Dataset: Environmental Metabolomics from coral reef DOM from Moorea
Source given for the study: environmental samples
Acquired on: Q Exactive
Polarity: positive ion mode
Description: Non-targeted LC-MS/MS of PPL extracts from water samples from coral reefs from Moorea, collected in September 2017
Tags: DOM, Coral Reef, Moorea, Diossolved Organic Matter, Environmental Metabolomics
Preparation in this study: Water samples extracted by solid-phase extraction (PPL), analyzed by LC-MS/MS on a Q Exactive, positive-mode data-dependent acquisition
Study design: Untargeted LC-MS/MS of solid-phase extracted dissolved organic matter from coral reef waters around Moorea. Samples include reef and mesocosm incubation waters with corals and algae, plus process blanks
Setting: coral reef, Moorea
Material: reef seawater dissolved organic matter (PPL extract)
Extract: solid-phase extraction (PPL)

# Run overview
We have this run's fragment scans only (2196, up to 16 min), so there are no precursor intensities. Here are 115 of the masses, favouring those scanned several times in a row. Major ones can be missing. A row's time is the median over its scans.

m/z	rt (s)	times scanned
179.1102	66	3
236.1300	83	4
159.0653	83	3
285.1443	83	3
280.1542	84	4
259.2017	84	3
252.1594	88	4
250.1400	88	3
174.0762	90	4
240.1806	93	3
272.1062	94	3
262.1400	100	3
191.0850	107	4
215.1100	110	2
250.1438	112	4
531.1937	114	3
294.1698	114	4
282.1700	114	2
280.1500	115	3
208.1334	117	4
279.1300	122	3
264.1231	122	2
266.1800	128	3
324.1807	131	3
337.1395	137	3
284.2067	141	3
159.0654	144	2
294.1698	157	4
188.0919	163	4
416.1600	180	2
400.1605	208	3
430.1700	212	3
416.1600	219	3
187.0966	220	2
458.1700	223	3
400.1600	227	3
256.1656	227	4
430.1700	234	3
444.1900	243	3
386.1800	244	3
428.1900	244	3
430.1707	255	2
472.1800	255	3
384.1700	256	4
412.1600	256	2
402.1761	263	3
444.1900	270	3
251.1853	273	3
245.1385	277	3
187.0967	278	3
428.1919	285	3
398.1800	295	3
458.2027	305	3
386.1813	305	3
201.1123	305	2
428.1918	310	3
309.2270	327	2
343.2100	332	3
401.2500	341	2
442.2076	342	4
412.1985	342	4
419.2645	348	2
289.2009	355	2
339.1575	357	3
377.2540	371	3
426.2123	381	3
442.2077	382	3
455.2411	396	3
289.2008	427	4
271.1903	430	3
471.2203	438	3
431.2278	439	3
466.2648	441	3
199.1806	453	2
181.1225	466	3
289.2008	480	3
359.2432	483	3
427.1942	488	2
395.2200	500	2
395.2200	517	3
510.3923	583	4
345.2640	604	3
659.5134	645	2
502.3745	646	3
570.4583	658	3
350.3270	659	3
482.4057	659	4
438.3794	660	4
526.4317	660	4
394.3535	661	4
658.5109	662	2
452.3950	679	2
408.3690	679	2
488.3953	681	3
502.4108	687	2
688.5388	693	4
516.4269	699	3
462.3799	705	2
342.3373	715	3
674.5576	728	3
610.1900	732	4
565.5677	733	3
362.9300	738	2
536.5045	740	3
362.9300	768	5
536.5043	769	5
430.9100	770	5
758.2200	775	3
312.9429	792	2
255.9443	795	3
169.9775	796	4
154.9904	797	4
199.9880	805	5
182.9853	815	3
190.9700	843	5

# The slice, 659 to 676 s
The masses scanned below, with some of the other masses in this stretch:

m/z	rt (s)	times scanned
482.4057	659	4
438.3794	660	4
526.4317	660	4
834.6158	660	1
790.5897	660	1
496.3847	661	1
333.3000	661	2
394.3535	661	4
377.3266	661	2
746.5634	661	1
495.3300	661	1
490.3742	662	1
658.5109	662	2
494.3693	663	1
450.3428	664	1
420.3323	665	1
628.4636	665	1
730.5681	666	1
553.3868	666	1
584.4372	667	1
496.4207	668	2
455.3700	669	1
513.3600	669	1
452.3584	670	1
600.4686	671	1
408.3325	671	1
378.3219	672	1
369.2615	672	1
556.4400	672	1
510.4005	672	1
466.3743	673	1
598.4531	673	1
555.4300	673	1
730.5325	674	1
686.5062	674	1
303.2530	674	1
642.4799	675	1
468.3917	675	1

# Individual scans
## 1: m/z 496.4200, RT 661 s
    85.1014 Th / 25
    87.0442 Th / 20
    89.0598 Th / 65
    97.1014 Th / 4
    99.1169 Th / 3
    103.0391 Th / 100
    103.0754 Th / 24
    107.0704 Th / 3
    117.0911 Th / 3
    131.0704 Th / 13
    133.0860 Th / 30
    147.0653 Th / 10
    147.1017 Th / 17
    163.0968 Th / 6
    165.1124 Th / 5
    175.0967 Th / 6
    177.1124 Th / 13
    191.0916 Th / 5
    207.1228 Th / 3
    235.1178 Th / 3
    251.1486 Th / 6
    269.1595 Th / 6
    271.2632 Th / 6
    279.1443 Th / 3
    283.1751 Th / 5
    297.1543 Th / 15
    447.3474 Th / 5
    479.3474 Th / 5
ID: C26H58NO7+; most likely C26H54O7 as [M+NH4]+. No structure assigned. This scan alone may not settle the call. Estimated probability 0.72.
Ranked candidates for C26H54O7 [M+NH4]+: 3,6,9,12,15,18-Hexaoxadotriacontan-1-ol, CCCCCCCCCCCCCCOCCOCCOCCOCCOCCOCCO 0.08; CCCCCCCCCCCCCOCCOCCOCCOCCOCCOCCOC 0.03; not listed 0.89
Annotated peaks: 283.1751 C12H27O7+; 271.2632 C17H35O2+; 269.1595 C11H25O7+; 251.1486 C11H23O6+; 191.0916 C8H15O5+; 175.0967 C8H15O4+; 165.1124 C7H17O4+; 163.0968 C7H15O4+; 147.1017 C7H15O3+; 147.0653 C6H11O4+; 131.0704 C6H11O3+; 103.0754 C5H11O2+; 103.0391 C4H7O3+; 87.0442 C4H7O2+; 85.1014 C6H13+

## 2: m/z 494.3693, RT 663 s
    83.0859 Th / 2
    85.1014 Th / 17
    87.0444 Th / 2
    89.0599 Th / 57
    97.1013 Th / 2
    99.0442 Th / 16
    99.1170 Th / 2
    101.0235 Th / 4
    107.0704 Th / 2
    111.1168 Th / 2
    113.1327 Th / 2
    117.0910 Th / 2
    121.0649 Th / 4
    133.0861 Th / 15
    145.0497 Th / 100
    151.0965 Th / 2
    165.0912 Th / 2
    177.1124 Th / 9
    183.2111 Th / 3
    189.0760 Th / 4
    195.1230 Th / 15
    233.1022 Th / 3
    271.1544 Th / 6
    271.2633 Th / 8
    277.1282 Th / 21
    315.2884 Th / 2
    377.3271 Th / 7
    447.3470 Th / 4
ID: C25H52NO8+; most likely C25H48O8 as [M+NH4]+. No structure assigned. Estimated probability 1.00.
Ranked candidates for C25H48O8 [M+NH4]+: CCCCCCCCCCCCCOCCOCCOCCOCCOC(=O)CCC(=O)O (in silico) 0.22; not listed 0.78
Annotated peaks: 377.3271 C21H45O5+ loss of C4H7NO3; 271.2633 C17H35O2+; 271.1544 C14H23O5+; 195.1230 C8H19O5+; 189.0760 C8H13O5+; 177.1124 C8H17O4+; 145.0497 C6H9O4+; 133.0861 C6H13O3+; 99.0442 C5H7O2+; 89.0599 C4H9O2+; 85.1014 C6H13+

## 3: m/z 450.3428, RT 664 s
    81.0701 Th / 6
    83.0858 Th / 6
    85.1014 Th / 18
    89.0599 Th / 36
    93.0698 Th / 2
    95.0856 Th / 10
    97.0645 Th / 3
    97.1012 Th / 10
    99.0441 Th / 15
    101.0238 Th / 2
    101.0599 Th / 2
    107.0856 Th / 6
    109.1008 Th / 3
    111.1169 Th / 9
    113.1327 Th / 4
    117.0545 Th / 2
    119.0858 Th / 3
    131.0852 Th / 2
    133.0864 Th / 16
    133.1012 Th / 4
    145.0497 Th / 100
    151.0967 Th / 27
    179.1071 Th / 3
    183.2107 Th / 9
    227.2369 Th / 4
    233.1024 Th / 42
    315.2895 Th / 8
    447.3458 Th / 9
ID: C23H48NO7+; most likely C23H44O7 as [M+NH4]+. No structure assigned. Estimated probability 0.99.
Ranked candidates for C23H44O7 [M+NH4]+: CCCCCCCCCCCCCOCCOCCOCCOC(=O)CCC(=O)O (in silico) 0.21; not listed 0.79
Annotated peaks: 315.2895 C19H39O3+ loss of C4H9NO4; 233.1024 C10H17O6+; 183.2107 C13H27+; 151.0967 C6H15O4+; 145.0497 C6H9O4+; 133.0864 C6H13O3+; 111.1169 C8H15+; 107.0856 C8H11+; 99.0441 C5H7O2+; 97.1012 C7H13+; 95.0856 C7H11+; 89.0599 C4H9O2+; 85.1014 C6H13+; 83.0858 C6H11+; 81.0701 C6H9+

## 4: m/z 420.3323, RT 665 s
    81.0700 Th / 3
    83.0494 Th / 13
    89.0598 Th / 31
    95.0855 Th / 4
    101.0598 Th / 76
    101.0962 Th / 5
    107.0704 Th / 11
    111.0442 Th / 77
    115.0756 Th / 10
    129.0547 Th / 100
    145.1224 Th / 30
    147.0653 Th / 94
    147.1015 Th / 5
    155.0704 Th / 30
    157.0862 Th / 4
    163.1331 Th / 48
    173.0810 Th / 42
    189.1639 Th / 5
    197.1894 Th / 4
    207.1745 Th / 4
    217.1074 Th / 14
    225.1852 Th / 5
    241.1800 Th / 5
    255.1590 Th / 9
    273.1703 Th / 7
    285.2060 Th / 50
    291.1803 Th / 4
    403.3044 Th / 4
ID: C22H46NO6+; most likely C22H42O6 as [M+NH4]+. No structure assigned. Estimated probability 1.00.
Ranked candidates for C22H42O6 [M+NH4]+: CCCCCCCCOC(=O)CCCCC(=O)OCCOCCOCCCC (in silico) 0.13; CCCCOCCOCCOC(=O)CCCCC(=O)OCC(CC)CCCC 0.04; not listed 0.83
Annotated peaks: 225.1852 C14H25O2+; 217.1074 C10H17O5+; 207.1745 C14H23O+; 189.1639 C14H21+; 173.0810 C8H13O4+; 163.1331 C8H19O3+; 157.0862 C8H13O3+; 155.0704 C8H11O3+; 147.1015 C7H15O3+; 147.0653 C6H11O4+; 145.1224 C8H17O2+; 129.0547 C6H9O3+; 115.0756 C6H11O2+; 111.0442 C6H7O2+; 107.0704 C4H11O3+; 101.0962 C6H13O+; 101.0598 C5H9O2+; 95.0855 C7H11+; 83.0494 C5H7O+

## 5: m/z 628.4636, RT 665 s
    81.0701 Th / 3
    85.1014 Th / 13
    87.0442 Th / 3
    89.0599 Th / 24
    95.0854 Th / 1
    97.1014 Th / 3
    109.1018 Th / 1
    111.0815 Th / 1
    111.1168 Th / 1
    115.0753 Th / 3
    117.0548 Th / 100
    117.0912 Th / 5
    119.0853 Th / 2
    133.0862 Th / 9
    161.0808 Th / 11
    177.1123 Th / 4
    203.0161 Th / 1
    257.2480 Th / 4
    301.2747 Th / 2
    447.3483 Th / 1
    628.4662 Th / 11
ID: Tentatively CCCCCCCCCCCCOCCOCCOCCOCCOCCOCCOCCOCCOCC(=O)OC or a related isomer (C31H62O11, [M+NH4]+). Estimated probability 0.64. Likely class: Carboxylic acids and derivatives.
Annotated peaks: 628.4662 C31H66NO11+ precursor; 177.1123 C8H17O4+; 161.0808 C7H13O4+; 133.0862 C6H13O3+; 117.0912 C6H13O2+; 117.0548 C5H9O3+; 89.0599 C4H9O2+; 85.1014 C6H13+

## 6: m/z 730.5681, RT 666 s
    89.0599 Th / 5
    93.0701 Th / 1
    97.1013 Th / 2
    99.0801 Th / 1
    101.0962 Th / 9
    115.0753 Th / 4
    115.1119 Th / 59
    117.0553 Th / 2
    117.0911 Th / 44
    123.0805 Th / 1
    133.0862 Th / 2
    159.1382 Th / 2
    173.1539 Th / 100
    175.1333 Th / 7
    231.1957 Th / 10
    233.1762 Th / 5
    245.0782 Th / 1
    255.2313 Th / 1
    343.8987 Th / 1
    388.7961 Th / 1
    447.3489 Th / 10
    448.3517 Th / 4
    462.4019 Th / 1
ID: C37H80NO12+; most likely C37H76O12 as [M+NH4]+. No structure assigned. Estimated probability 0.91. Likely class: Organooxygen compounds.
Ranked candidates for C37H76O12 [M+NH4]+: CCCCOCC(C)OCC(C)OCC(C)OCC(C)OCC(C)OCC(C)OCC(C)OCC(C)OCC(C)OCC(C)OCC(C)O 0.38; CCCCOC(C)COC(C)COC(C)COC(C)COC(C)COC(C)COC(C)COC(C)COC(C)COC(C)COC(C)CO 0.13; CCCCOCCCOCCCOCCCOCCCOCCCOCCCOCCCOCCCOCCCOCCCOCCCO 0.03; not listed 0.46
Annotated peaks: 231.1957 C13H27O3+; 175.1333 C9H19O3+; 173.1539 C10H21O2+; 117.0911 C6H13O2+; 115.1119 C7H15O+; 115.0753 C6H11O2+; 101.0962 C6H13O+; 89.0599 C4H9O2+

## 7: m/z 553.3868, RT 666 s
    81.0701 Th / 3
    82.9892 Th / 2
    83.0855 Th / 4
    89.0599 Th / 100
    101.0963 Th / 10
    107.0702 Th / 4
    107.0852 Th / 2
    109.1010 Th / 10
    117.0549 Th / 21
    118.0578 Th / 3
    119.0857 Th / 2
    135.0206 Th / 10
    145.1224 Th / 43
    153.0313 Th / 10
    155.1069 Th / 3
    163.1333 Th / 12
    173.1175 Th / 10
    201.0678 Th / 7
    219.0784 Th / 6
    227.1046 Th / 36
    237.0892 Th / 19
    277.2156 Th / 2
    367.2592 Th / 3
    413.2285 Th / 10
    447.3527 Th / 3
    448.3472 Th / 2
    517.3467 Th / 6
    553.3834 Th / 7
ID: Low-mass fragments fit 173.1175 C9H17O3+, 163.1333 C8H19O3+, 145.1224 C8H17O2+, 117.0549 C5H9O3+, 109.1010 C8H13+, 101.0963 C6H13O+, 89.0599 C4H9O2+. Formula candidates: C28H58O8P+ 0.40; C33H54NaO5+ 0.10.

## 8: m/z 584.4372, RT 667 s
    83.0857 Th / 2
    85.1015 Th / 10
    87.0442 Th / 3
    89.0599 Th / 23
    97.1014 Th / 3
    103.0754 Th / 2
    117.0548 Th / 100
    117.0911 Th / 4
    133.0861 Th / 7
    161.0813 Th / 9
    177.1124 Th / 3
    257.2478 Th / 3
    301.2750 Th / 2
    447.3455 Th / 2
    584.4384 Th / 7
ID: Tentatively CCCCCCCCCCCCOCCOCCOCCOCCOCCOCCOCCOCC(=O)OC or a related isomer (C29H58O10, [M+NH4]+). Estimated probability 0.62. Likely class: Carboxylic acids and derivatives.
Annotated peaks: 584.4384 C29H62NO10+ precursor; 161.0813 C7H13O4+; 133.0861 C6H13O3+; 117.0911 C6H13O2+; 117.0548 C5H9O3+; 89.0599 C4H9O2+; 85.1015 C6H13+

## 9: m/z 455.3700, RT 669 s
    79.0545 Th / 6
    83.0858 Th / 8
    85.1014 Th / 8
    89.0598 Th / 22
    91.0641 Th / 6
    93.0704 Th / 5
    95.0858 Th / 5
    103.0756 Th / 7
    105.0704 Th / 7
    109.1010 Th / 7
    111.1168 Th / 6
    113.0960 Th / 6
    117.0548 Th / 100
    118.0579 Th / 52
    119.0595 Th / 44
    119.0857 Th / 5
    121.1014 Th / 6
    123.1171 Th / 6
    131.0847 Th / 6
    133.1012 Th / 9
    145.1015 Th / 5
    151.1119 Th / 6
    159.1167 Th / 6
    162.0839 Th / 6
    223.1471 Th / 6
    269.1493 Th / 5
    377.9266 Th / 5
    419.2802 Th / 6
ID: Tentative composition C22H51N2O7+. This ion alone may not settle the call. Estimated probability 0.65.
Annotated peaks: 159.1167 C12H15+; 151.1119 C10H15O+; 145.1015 C11H13+; 133.1012 C10H13+; 131.0847 C10H11+; 123.1171 C9H15+; 121.1014 C9H13+; 119.0857 C9H11+; 117.0548 C5H9O3+; 113.0960 C7H13O+; 111.1168 C8H15+; 109.1010 C8H13+; 105.0704 C8H9+; 103.0756 C5H11O2+; 95.0858 C7H11+; 93.0704 C7H9+; 89.0598 C4H9O2+; 85.1014 C6H13+; 83.0858 C6H11+; 79.0545 C6H7+

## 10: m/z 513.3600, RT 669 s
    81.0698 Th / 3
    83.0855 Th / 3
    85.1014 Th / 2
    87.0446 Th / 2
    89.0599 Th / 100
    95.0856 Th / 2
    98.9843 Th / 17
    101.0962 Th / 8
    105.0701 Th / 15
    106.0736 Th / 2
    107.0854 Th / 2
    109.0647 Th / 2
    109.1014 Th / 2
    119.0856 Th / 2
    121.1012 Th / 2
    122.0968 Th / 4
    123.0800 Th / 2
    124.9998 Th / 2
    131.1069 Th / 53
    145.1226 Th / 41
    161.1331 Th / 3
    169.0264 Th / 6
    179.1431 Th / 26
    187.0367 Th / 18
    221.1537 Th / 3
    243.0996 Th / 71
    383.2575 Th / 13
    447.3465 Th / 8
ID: Low-mass fragments fit 145.1226 C8H17O2+, 131.1069 C7H15O2+, 105.0701 C8H9+, 101.0962 C6H13O+, 89.0599 C4H9O2+.

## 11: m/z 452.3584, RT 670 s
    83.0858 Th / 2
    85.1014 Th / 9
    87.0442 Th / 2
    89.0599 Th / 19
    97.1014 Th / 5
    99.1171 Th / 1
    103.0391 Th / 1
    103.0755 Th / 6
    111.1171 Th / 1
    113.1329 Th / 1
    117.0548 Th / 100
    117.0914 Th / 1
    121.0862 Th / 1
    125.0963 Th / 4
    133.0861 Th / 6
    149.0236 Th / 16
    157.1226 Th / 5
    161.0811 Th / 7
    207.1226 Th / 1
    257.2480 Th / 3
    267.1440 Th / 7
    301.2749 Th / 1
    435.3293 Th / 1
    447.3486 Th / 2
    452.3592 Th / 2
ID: Tentatively CCCCCCCCCCCCOCCOCCOCCOCCOCC(=O)OC or a related isomer (C23H46O7, [M+NH4]+). Estimated probability 0.60. Likely class: Carboxylic acids and derivatives.
Annotated peaks: 452.3592 C23H50NO7+ precursor; 267.1440 C11H23O7+ loss of C12H27N; 161.0811 C7H13O4+; 157.1226 C9H17O2+; 133.0861 C6H13O3+; 125.0963 C8H13O+; 117.0548 C5H9O3+; 103.0755 C5H11O2+; 97.1014 C7H13+; 89.0599 C4H9O2+; 85.1014 C6H13+

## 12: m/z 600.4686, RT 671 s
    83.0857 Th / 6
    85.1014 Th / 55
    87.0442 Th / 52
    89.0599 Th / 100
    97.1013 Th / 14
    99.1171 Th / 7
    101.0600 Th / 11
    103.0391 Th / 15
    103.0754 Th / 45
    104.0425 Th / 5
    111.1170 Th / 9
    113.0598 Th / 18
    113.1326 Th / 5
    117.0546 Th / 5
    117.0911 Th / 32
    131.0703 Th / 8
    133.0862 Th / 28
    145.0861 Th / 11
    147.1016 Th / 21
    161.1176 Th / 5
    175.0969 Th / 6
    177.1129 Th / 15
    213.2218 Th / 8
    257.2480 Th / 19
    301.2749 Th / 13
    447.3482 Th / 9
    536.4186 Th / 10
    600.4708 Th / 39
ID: [M+NH4]+ of C30H62O10; probably Polidocanol, CCCCCCCCCCCCOCCOCCOCCOCCOCCOCCOCCOCCOCCO or a near isomer. Estimated probability 0.78.
Annotated peaks: 600.4708 C30H66NO10+ precursor; 301.2749 C18H37O3+; 257.2480 C16H33O2+; 213.2218 C14H29O+; 177.1129 C8H17O4+; 175.0969 C8H15O4+; 161.1176 C8H17O3+; 147.1016 C7H15O3+; 145.0861 C7H13O3+; 133.0862 C6H13O3+; 131.0703 C6H11O3+; 117.0911 C6H13O2+; 117.0546 C5H9O3+; 113.1326 C8H17+; 113.0598 C6H9O2+; 111.1170 C8H15+; 103.0754 C5H11O2+; 103.0391 C4H7O3+; 101.0600 C5H9O2+; 99.1171 C7H15+; 97.1013 C7H13+; 89.0599 C4H9O2+; 87.0442 C4H7O2+; 85.1014 C6H13+; 83.0857 C6H11+

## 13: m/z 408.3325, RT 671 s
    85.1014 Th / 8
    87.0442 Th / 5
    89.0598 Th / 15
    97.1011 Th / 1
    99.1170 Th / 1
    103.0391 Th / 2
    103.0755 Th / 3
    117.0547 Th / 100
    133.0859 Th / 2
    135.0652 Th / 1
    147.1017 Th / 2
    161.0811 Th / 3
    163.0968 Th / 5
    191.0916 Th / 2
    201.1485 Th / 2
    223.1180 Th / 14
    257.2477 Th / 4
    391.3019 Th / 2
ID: [M+NH4]+ of C21H42O6; probably methyl 2-[2-[2-(2-dodecoxyethoxy)ethoxy]ethoxy]acetate, CCCCCCCCCCCCOCCOCCOCCOCC(=O)OC or a near isomer. Estimated probability 0.73.
Annotated peaks: 223.1180 C9H19O6+ loss of C12H27N; 163.0968 C7H15O4+; 117.0547 C5H9O3+; 87.0442 C4H7O2+; 85.1014 C6H13+

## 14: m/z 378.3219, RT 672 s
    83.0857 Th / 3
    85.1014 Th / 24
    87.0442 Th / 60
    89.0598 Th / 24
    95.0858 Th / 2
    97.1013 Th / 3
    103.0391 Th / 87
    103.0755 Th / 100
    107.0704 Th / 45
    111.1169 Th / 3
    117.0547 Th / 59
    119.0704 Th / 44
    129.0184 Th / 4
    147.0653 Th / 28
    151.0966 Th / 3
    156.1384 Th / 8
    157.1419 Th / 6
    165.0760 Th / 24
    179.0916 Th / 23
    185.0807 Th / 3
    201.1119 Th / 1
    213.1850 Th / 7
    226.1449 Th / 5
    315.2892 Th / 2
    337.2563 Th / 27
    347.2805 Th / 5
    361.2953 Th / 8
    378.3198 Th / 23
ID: C20H44NO5+; most likely C20H40O5 as [M+NH4]+. No structure assigned. This scan alone may not settle the call. Estimated probability 0.80.
Ranked candidates for C20H40O5 [M+NH4]+: methyl 2-[2-(2-tridecoxyethoxy)ethoxy]acetate, CCCCCCCCCCCCCOCCOCCOCC(=O)OC 0.29; not listed 0.71
Annotated peaks: 378.3198 C20H44NO5+ precursor; 361.2953 C20H41O5+ loss of NH3; 347.2805 C19H39O5+ loss of CH5N; 179.0916 C7H15O5+ loss of C13H29N; 165.0760 C6H13O5+; 156.1384 C9H18NO+; 147.0653 C6H11O4+; 119.0704 C5H11O3+; 117.0547 C5H9O3+; 107.0704 C4H11O3+; 103.0755 C5H11O2+; 103.0391 C4H7O3+; 87.0442 C4H7O2+; 85.1014 C6H13+

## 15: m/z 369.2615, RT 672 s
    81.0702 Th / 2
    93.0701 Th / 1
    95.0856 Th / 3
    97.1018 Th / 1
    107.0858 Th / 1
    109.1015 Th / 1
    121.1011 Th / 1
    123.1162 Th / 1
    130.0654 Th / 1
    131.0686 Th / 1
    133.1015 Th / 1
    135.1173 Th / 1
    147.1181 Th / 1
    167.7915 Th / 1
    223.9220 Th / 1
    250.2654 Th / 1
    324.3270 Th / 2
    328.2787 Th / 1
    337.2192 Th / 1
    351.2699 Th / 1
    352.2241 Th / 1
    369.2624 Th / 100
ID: C19H38NaO5+; most likely C19H38O5 as [M+Na]+. No structure assigned. This ion alone may not settle the call. Estimated probability 0.88.
Annotated peaks: 369.2624 C19H38NaO5+ precursor; 135.1173 C10H15+; 133.1015 C10H13+; 123.1162 C9H15+; 121.1011 C9H13+; 109.1015 C8H13+; 107.0858 C8H11+; 97.1018 C7H13+; 95.0856 C7H11+; 93.0701 C7H9+; 81.0702 C6H9+

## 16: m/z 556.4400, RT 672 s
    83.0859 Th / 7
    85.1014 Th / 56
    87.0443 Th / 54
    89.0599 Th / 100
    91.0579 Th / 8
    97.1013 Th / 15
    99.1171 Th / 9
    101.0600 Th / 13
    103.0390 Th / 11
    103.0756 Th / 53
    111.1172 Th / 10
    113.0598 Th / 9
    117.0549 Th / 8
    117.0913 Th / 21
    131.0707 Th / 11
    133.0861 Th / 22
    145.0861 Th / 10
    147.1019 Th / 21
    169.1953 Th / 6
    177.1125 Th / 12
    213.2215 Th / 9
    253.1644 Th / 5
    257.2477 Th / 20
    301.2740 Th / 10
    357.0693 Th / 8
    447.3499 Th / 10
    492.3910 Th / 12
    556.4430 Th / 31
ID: Tentative composition C32H62NO4S+. Estimated probability 0.57.
Annotated peaks: 556.4430 C32H62NO4S+ precursor; 447.3499 C25H51O4S+ loss of C7H11N; 301.2740 C18H37O3+; 257.2477 C16H33O2+; 213.2215 C14H29O+; 169.1953 C12H25+; 147.1019 C7H15O3+; 145.0861 C7H13O3+; 131.0707 C6H11O3+; 117.0913 C6H13O2+; 117.0549 C5H9O3+; 113.0598 C6H9O2+; 111.1172 C8H15+; 103.0756 C5H11O2+; 103.0390 C4H7O3+; 101.0600 C5H9O2+; 99.1171 C7H15+; 97.1013 C7H13+; 91.0579 C4H11S+; 87.0443 C4H7O2+; 85.1014 C6H13+; 83.0859 C6H11+

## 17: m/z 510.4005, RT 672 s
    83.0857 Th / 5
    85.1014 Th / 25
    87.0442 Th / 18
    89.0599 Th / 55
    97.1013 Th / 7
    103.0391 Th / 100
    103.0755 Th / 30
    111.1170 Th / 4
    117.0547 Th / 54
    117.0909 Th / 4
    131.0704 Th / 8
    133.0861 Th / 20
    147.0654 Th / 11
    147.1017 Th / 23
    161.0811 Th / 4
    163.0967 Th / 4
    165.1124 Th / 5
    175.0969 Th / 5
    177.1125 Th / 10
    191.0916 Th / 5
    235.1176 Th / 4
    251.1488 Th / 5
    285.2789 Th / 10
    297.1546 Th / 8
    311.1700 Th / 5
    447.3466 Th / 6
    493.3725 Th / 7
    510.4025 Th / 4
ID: C26H56NO8+; most likely C26H52O8 as [M+NH4]+. No structure assigned. Estimated probability 0.92.
Ranked candidates for C26H52O8 [M+NH4]+: CCCCCCCCCCCCCCOCCOCCOCCOCCOCCOCC(=O)O 0.13; not listed 0.87
Annotated peaks: 510.4025 C26H56NO8+ precursor; 493.3725 C26H53O8+ loss of NH3; 311.1700 C13H27O8+ loss of C13H29N; 297.1546 C12H25O8+; 285.2789 C18H37O2+; 251.1488 C11H23O6+; 235.1176 C10H19O6+; 191.0916 C8H15O5+; 177.1125 C8H17O4+; 175.0969 C8H15O4+; 165.1124 C7H17O4+; 163.0967 C7H15O4+; 161.0811 C7H13O4+; 147.1017 C7H15O3+; 147.0654 C6H11O4+; 133.0861 C6H13O3+; 131.0704 C6H11O3+; 117.0909 C6H13O2+; 117.0547 C5H9O3+; 103.0755 C5H11O2+; 103.0391 C4H7O3+; 97.1013 C7H13+; 89.0599 C4H9O2+; 87.0442 C4H7O2+; 85.1014 C6H13+; 83.0857 C6H11+

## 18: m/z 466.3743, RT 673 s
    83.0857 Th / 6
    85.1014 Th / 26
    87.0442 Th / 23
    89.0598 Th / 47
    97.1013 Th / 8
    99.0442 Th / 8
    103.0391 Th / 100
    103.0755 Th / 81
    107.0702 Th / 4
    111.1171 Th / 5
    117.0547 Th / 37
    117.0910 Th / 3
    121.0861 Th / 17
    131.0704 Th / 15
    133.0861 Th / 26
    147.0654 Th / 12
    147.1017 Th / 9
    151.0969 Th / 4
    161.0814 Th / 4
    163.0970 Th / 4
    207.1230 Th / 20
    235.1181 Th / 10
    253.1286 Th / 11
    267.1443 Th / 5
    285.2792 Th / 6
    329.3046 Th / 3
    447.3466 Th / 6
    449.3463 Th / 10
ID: Tentative composition C24H52NO7+. Estimated probability 0.52.
Ranked candidates for C24H48O7 [M+NH4]+: CCCCCCCCCCCCCCOCCOCCOCCOCCOCC(=O)O 0.31; not listed 0.69
Annotated peaks: 449.3463 C24H49O7+ loss of NH3; 285.2792 C18H37O2+ loss of C6H15NO5; 267.1443 C11H23O7+ loss of C13H29N; 253.1286 C10H21O7+; 235.1181 C10H19O6+; 207.1230 C9H19O5+; 163.0970 C7H15O4+; 151.0969 C6H15O4+; 147.1017 C7H15O3+; 147.0654 C6H11O4+; 131.0704 C6H11O3+; 121.0861 C5H13O3+; 117.0547 C5H9O3+; 111.1171 C8H15+; 103.0755 C5H11O2+; 103.0391 C4H7O3+; 99.0442 C5H7O2+; 97.1013 C7H13+; 87.0442 C4H7O2+; 85.1014 C6H13+; 83.0857 C6H11+

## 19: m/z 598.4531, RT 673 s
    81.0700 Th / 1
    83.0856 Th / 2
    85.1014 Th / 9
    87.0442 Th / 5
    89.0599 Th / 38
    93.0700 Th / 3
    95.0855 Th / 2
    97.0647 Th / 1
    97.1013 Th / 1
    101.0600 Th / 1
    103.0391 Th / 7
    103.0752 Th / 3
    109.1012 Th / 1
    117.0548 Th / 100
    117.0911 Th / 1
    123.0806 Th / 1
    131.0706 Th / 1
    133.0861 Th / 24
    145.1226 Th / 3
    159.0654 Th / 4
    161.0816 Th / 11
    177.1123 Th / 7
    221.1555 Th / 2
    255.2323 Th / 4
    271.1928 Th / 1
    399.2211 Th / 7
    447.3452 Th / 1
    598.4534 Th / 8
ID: Tentatively CCCCCCCCCCCCCOCCOCCOCCOCCOCCOCCOCCOCC(=O)OC or a related isomer (C30H60O10, [M+NH4]+). Estimated probability 0.61. Likely class: Carboxylic acids and derivatives.
Annotated peaks: 598.4534 C30H64NO10+ precursor; 177.1123 C8H17O4+; 161.0816 C7H13O4+; 133.0861 C6H13O3+; 117.0548 C5H9O3+; 103.0391 C4H7O3+; 89.0599 C4H9O2+; 87.0442 C4H7O2+; 85.1014 C6H13+

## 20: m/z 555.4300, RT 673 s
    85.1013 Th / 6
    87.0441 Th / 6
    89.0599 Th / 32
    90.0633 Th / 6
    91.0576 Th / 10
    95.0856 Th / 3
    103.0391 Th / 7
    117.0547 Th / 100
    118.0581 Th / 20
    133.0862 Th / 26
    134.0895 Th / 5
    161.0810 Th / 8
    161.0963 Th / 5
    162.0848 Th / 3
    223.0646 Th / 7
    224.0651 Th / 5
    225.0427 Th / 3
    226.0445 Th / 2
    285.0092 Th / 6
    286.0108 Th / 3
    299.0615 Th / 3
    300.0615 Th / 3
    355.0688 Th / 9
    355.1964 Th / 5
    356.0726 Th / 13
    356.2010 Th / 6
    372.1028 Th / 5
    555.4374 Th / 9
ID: C28H60NO9+; most likely C28H56O9 as [M+NH4]+. No structure assigned. Estimated probability 0.92. Likely class: Carboxylic acids and derivatives. The selected precursor is its M+1 isotope peak.

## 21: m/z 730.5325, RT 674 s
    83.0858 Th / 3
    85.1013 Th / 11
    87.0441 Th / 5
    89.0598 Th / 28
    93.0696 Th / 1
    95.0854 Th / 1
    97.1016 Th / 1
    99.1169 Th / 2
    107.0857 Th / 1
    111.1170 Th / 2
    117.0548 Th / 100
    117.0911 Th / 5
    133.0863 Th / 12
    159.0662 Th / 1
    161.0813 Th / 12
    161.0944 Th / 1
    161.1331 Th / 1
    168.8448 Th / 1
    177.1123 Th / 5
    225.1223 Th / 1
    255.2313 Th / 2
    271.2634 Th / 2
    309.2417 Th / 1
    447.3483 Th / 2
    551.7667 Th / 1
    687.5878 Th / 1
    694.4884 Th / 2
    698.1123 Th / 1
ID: Tentatively CCCCCCCCCCCCCOCCOCCOCCOCCOCCOCCOCCOCCOCCOCCOCC(=O)OC or a related isomer (C36H72O13, [M+NH4]+). Estimated probability 0.57.
Annotated peaks: 177.1123 C8H17O4+; 161.0813 C7H13O4+; 133.0863 C6H13O3+; 117.0911 C6H13O2+; 117.0548 C5H9O3+; 89.0598 C4H9O2+; 87.0441 C4H7O2+; 85.1013 C6H13+

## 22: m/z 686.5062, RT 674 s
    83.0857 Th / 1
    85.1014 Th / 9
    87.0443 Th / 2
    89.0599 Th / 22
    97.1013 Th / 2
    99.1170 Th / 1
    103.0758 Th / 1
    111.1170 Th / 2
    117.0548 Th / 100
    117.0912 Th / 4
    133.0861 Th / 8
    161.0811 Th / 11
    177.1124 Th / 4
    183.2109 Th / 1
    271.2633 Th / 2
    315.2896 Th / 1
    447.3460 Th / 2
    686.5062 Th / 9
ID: Tentatively CCCCCCCCCCCCCOCCOCCOCCOCCOCCOCCOCCOCCOCCOCC(=O)OC or a related isomer (C34H68O12, [M+NH4]+). Estimated probability 0.58. Likely class: Carboxylic acids and derivatives.
Annotated peaks: 686.5062 C34H72NO12+ precursor; 161.0811 C7H13O4+; 133.0861 C6H13O3+; 117.0548 C5H9O3+; 89.0599 C4H9O2+; 85.1014 C6H13+

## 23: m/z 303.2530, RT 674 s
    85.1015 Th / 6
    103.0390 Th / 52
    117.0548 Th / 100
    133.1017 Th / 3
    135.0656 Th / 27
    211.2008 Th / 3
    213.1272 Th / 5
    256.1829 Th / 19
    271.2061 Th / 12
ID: C17H35O4+; most likely C17H34O4 as [M+H]+. No structure assigned. Estimated probability 0.97.
Annotated peaks: 135.0656 C5H11O4+ loss of C12H24; 117.0548 C5H9O3+ loss of C12H26O; 103.0390 C4H7O3+; 85.1015 C6H13+

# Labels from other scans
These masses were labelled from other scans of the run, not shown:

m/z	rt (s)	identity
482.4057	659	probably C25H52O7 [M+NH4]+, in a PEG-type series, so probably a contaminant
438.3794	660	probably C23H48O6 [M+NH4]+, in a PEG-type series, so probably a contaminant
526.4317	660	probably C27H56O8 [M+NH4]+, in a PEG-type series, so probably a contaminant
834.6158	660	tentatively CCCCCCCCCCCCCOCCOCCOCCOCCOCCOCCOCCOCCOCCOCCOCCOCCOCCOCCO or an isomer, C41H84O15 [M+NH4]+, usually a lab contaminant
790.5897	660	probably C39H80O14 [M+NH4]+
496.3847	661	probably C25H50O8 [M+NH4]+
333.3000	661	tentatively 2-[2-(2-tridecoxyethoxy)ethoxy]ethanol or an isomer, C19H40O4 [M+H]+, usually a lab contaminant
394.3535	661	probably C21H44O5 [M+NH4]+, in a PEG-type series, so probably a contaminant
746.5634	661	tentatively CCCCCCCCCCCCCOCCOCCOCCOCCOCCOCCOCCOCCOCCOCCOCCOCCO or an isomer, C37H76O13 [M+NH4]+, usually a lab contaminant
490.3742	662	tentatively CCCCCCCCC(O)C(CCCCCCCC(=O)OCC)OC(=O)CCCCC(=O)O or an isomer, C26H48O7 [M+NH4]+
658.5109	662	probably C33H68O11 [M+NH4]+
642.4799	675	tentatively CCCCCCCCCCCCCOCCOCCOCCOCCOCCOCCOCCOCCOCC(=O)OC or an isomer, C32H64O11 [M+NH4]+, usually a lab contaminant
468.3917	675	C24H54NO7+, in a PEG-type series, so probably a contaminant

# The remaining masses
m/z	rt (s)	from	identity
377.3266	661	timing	probably [M+H]+ of the molecule that gives 394.3535 (C21H44O5), in a PEG-type series, so probably a contaminant
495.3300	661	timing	probably [M+Na]+ of the molecule that gives 490.3742 (C26H48O7)
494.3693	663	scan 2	probably C25H48O8 [M+NH4]+
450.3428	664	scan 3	probably C23H44O7 [M+NH4]+
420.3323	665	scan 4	probably C22H42O6 [M+NH4]+
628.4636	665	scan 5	tentatively CCCCCCCCCCCCOCCOCCOCCOCCOCCOCCOCCOCCOCC(=O)OC or an isomer, C31H62O11 [M+NH4]+, usually a lab contaminant
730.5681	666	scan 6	probably C37H76O12 [M+NH4]+
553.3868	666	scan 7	unassigned
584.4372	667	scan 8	tentatively CCCCCCCCCCCCOCCOCCOCCOCCOCCOCCOCCOCC(=O)OC or an isomer, C29H58O10 [M+NH4]+, usually a lab contaminant
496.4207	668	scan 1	probably C26H54O7 [M+NH4]+, in a PEG-type series, so probably a contaminant
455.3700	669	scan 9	tentatively C22H51N2O7+
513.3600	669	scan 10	unassigned
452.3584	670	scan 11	tentatively CCCCCCCCCCCCOCCOCCOCCOCCOCC(=O)OC or an isomer, C23H46O7 [M+NH4]+, usually a lab contaminant
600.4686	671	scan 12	likely Polidocanol or an isomer, C30H62O10 [M+NH4]+, usually a lab contaminant
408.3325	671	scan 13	likely methyl 2-[2-[2-(2-dodecoxyethoxy)ethoxy]ethoxy]acetate or an isomer, C21H42O6 [M+NH4]+, usually a lab contaminant
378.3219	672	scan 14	probably C20H40O5 [M+NH4]+, in a PEG-type series, so probably a contaminant
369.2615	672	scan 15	probably C19H38O5 [M+Na]+
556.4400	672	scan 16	tentatively C32H62NO4S+
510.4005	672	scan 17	probably C26H52O8 [M+NH4]+, in a PEG-type series, so probably a contaminant
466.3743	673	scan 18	tentatively C24H52NO7+, in a PEG-type series, so probably a contaminant
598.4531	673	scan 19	tentatively CCCCCCCCCCCCCOCCOCCOCCOCCOCCOCCOCCOCC(=O)OC or an isomer, C30H60O10 [M+NH4]+, usually a lab contaminant
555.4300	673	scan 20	perhaps an isotope peak of C28H60NO9+
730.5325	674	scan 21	tentatively CCCCCCCCCCCCCOCCOCCOCCOCCOCCOCCOCCOCCOCCOCCOCC(=O)OC or an isomer, C36H72O13 [M+NH4]+, usually a lab contaminant
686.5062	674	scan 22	tentatively CCCCCCCCCCCCCOCCOCCOCCOCCOCCOCCOCCOCCOCCOCC(=O)OC or an isomer, C34H68O12 [M+NH4]+, usually a lab contaminant
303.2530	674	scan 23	probably C17H34O4 [M+H]+

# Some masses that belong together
- At 661 s, 2 masses probably come from one molecule, C21H44O5, in a PEG-type series, so probably a contaminant: 394.3535 [M+NH4]+ and 377.3266 [M+H]+.
- At 662 s, 2 masses probably come from one molecule, tentatively CCCCCCCCC(O)C(CCCCCCCC(=O)OCC)OC(=O)CCCCC(=O)O or an isomer (C26H48O7): 490.3742 [M+NH4]+ and 495.3300 [M+Na]+.